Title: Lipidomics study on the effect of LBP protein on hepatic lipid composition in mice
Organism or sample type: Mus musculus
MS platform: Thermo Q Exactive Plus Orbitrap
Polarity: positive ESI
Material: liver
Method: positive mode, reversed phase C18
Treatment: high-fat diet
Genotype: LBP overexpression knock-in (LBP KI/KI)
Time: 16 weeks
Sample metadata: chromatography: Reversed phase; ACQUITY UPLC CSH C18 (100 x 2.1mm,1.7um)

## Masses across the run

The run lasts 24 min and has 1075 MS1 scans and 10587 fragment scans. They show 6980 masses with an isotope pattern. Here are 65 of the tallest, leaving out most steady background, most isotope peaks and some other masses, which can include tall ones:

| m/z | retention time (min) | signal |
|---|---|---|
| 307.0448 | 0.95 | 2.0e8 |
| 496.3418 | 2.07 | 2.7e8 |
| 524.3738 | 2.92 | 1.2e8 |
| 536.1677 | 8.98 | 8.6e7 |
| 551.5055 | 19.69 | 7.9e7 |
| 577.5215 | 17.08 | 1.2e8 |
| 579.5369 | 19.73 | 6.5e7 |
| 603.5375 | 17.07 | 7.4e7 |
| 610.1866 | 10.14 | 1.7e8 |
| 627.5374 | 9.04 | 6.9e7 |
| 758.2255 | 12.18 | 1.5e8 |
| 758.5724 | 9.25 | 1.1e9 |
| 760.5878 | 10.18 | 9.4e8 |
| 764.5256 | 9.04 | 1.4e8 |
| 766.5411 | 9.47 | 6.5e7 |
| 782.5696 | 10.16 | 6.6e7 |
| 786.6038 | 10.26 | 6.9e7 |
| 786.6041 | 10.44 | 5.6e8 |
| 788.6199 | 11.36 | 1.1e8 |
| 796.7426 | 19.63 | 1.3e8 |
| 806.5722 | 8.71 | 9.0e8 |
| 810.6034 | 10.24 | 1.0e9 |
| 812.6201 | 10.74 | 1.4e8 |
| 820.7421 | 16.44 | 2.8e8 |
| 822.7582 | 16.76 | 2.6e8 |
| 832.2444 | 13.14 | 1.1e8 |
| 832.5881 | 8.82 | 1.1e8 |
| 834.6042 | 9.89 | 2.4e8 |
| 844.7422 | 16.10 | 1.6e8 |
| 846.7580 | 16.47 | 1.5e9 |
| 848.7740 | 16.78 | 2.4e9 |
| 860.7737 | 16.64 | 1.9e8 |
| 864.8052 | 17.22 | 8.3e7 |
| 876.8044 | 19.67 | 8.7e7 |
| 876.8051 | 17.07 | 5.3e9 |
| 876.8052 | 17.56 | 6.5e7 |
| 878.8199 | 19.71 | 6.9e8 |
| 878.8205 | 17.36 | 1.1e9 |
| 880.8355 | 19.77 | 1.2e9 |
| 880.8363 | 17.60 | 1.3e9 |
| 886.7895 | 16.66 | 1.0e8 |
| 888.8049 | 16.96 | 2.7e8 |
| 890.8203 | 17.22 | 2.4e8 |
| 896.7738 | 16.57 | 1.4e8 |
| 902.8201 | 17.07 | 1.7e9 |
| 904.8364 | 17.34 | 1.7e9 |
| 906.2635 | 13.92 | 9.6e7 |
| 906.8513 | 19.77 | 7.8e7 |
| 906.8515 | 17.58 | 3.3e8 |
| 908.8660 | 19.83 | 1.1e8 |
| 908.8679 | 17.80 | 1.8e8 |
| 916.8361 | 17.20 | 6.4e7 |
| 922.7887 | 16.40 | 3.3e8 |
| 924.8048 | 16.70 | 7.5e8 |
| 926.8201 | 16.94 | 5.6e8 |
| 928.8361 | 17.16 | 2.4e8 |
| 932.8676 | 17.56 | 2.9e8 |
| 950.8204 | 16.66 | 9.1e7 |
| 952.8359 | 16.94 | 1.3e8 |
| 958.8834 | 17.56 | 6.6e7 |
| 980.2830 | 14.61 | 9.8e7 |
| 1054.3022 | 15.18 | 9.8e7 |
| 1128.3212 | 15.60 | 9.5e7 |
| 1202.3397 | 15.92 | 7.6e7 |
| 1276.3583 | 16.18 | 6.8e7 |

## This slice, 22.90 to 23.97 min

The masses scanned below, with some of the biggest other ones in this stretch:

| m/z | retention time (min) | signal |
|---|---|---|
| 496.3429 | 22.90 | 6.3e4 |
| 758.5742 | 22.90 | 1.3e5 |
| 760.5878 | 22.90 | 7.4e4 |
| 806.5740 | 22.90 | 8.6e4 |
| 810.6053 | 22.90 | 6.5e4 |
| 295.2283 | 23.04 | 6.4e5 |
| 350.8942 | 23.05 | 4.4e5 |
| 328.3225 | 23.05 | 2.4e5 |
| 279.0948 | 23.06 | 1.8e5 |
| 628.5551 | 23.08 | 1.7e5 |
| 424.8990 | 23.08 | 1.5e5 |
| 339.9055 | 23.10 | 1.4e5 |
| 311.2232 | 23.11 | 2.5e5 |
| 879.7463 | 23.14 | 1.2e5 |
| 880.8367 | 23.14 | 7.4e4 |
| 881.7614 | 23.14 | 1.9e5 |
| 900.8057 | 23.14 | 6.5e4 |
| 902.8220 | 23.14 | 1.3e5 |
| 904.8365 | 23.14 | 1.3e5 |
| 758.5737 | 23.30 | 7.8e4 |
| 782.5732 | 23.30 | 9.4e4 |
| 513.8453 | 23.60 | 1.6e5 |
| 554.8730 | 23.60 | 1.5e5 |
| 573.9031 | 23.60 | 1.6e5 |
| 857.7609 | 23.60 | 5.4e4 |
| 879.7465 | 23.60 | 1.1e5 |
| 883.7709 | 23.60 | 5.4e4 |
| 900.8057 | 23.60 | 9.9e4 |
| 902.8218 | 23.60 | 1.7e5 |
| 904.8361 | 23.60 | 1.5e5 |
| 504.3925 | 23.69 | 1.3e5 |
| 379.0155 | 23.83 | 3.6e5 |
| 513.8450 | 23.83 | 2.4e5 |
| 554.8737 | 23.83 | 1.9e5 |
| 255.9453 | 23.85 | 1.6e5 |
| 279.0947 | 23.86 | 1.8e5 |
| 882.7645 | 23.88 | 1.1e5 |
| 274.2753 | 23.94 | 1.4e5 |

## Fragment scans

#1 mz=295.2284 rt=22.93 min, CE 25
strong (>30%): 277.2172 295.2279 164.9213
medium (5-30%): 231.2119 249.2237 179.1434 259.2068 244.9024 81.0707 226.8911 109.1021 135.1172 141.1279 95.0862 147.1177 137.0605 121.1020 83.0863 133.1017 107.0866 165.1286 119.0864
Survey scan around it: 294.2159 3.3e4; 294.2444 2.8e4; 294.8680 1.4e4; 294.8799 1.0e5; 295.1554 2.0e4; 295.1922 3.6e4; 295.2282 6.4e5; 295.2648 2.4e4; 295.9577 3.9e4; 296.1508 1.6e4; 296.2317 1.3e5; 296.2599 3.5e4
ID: Likely formula C18H30O3 ([M+H]+, ion C18H31O3+).

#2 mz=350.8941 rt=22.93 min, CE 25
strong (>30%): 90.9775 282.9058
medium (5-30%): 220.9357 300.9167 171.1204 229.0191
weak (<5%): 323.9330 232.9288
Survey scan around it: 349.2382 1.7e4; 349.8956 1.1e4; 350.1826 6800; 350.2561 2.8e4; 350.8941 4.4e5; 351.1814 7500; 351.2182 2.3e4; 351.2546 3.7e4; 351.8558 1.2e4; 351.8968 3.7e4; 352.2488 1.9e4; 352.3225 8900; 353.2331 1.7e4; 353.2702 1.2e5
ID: Likely inorganic or metal-containing ion.

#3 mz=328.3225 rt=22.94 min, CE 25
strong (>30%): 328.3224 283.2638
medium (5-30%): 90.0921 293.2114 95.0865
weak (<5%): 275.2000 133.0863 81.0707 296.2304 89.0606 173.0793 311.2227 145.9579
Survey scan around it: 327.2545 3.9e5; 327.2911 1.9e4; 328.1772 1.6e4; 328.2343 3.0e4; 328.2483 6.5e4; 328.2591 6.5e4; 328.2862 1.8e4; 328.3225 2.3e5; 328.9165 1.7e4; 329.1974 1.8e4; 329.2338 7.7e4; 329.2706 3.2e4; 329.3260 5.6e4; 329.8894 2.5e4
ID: Best ion formula, uncertain: C20H42NO2+. This spectrum alone may not be enough to confirm it.

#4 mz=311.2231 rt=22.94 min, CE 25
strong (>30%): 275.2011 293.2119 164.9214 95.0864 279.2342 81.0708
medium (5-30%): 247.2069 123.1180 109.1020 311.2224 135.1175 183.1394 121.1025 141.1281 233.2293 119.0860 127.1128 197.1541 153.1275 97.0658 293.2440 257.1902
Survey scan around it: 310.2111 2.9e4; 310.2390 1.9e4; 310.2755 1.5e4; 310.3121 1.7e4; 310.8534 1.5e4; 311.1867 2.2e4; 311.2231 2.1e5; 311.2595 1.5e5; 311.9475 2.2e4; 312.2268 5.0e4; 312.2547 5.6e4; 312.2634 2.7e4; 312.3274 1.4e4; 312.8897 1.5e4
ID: Composition C18H31O4+; not identified further. The spectrum may be mixed.
Fragment ions:
  m/z 311.2224 C18H31O4+ precursor
  m/z 247.2069 C17H27O+ loss of CH2O2 + H2O
  m/z 233.2293 C17H29+ loss of CH2O4
  m/z 183.1394 C11H19O2+
  m/z 141.1281 C9H17O+
  m/z 135.1175 C10H15+
  m/z 127.1128 C8H15O+
  m/z 123.1180 C9H15+
  m/z 121.1025 C9H13+
  m/z 119.0860 C9H11+
  m/z 109.1020 C8H13+
  m/z 97.0658 C6H9O+
  m/z 95.0864 C7H11+
  m/z 81.0708 C6H9+

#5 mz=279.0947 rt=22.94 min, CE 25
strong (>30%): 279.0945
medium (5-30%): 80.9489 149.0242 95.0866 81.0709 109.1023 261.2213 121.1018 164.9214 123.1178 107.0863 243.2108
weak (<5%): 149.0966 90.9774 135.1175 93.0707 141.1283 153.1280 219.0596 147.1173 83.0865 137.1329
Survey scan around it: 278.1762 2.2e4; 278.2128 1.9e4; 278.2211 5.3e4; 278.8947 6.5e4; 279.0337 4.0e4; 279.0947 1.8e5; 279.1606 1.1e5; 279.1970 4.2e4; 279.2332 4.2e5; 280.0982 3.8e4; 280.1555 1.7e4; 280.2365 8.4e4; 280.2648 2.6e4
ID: Best ion formula, uncertain: C18H16OP+. This spectrum alone may not be enough to confirm it. The spectrum may be mixed.

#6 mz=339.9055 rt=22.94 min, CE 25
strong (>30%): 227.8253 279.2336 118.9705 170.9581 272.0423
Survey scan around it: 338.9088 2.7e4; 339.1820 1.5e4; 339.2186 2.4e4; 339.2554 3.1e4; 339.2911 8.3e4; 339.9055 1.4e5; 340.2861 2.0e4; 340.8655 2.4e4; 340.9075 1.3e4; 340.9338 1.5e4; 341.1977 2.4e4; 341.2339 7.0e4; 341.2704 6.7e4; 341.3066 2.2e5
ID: Likely inorganic or metal-containing ion.

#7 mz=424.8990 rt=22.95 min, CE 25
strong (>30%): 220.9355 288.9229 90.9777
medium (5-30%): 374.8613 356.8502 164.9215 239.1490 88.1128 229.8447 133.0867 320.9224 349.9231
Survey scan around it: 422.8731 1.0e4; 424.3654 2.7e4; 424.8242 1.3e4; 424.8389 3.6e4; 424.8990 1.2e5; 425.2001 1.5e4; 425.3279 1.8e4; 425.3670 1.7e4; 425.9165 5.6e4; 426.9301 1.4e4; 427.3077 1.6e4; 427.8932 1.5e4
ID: Fragments with one fitting formula: 133.0867 C6H13O3+, 88.1128 C5H14N+.

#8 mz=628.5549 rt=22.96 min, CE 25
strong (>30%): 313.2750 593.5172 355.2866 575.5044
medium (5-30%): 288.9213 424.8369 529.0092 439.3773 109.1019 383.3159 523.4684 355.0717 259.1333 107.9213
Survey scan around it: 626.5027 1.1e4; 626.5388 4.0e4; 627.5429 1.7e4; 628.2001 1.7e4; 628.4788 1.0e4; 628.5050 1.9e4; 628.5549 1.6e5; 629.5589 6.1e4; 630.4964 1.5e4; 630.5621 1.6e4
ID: Likely formula C37H70O6 ([M+NH4]+, ion C37H74NO6+). A better scan would help confirm this.
Fragment ions:
  m/z 593.5172 C37H69O5+ loss of H2O + NH3
  m/z 355.2866 C21H39O4+
  m/z 313.2750 C19H37O3+
  m/z 109.1019 C8H13+

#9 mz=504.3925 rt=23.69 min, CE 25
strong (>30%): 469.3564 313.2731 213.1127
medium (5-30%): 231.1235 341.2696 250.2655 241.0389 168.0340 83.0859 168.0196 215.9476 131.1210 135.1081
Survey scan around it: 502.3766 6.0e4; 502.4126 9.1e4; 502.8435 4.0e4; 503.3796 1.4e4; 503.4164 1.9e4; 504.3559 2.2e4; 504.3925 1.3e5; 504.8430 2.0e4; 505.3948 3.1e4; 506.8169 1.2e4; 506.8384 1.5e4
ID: Losses from the precursor: H2O + NH3 to 469.3564. Fragments with one fitting formula: 83.0859 C6H11+.

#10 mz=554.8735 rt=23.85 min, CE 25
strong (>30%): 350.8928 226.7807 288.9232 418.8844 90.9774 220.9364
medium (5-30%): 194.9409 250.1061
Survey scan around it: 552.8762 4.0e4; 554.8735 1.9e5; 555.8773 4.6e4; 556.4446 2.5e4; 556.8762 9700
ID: Likely inorganic or metal-containing ion.

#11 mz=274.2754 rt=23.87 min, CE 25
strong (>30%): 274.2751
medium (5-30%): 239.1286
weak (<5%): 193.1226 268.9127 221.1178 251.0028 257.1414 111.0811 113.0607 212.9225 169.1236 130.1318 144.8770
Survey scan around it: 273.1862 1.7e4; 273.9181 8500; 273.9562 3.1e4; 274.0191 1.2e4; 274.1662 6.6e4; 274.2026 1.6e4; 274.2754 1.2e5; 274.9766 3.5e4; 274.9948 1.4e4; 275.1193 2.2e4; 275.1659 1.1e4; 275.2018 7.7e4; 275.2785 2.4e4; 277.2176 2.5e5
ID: Best ion formula, uncertain: C16H36NO2+. A better scan would help confirm this. The spectrum may be mixed.

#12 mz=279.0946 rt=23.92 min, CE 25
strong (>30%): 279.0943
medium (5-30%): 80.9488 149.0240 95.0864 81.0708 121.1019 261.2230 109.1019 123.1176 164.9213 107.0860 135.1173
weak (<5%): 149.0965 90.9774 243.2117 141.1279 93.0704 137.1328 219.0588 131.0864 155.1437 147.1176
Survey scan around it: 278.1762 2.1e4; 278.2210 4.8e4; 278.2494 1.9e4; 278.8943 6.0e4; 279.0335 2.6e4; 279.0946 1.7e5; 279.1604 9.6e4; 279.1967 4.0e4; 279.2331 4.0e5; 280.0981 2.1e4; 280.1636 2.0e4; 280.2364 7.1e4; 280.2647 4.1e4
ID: Best ion formula, uncertain: C18H16OP+. This spectrum alone may not be enough to confirm it. The spectrum may be mixed.

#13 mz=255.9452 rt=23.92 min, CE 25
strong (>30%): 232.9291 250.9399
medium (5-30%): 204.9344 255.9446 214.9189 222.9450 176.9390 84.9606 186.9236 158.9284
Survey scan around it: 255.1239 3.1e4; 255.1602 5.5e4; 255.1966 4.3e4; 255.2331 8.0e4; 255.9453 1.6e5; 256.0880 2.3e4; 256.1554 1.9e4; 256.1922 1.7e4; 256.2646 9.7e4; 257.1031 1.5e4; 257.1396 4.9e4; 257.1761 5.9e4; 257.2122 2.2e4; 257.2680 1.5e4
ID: Likely inorganic or metal-containing ion. The spectrum may be mixed.

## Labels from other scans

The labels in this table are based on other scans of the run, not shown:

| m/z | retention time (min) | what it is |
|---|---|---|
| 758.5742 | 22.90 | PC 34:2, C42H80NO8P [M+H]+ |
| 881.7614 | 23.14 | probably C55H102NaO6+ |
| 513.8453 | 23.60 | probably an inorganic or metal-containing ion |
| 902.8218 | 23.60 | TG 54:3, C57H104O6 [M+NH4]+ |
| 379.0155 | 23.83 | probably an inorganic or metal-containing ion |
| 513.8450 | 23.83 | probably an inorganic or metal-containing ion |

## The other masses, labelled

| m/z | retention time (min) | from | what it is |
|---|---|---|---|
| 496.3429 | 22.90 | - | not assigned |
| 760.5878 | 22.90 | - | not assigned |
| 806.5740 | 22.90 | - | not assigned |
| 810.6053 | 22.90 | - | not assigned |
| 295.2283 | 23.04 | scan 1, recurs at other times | probably C18H30O3 [M+H]+ (perhaps background, or a peak's tail) |
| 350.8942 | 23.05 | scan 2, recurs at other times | probably an inorganic or metal-containing ion (perhaps background, or a peak's tail) |
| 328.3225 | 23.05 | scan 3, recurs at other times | tentatively C20H42NO2+ (perhaps background, or a peak's tail) |
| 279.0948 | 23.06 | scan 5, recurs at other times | tentatively C18H16OP+ (the spectrum may be mixed) (perhaps background, or a peak's tail) |
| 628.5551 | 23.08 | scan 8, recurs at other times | probably C37H70O6 [M+NH4]+ (perhaps background, or a peak's tail) |
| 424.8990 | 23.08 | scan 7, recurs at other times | not assigned (perhaps background, or a peak's tail) |
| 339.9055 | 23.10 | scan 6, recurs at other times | probably an inorganic or metal-containing ion (perhaps background, or a peak's tail) |
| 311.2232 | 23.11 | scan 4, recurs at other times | C18H31O4+ (the spectrum may be mixed) (perhaps background, or a peak's tail) |
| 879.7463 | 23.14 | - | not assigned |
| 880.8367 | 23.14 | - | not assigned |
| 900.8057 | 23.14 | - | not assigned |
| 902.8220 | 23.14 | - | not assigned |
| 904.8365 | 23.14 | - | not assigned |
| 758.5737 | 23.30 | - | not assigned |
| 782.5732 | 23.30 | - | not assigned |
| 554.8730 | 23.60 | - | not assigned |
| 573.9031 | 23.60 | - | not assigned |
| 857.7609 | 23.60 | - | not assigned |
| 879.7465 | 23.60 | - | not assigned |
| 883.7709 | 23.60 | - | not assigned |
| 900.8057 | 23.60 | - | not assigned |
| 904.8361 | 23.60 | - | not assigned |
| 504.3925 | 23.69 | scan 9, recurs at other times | not assigned (perhaps background, or a peak's tail) |
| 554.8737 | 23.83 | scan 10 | probably an inorganic or metal-containing ion |
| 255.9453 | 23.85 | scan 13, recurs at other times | probably an inorganic or metal-containing ion (perhaps background, or a peak's tail) |
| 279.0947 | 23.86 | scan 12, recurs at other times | tentatively C18H16OP+ (the spectrum may be mixed) (perhaps background, or a peak's tail) |
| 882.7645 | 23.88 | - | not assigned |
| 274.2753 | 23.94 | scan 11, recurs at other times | tentatively C16H36NO2+ (the spectrum may be mixed) (perhaps background, or a peak's tail) |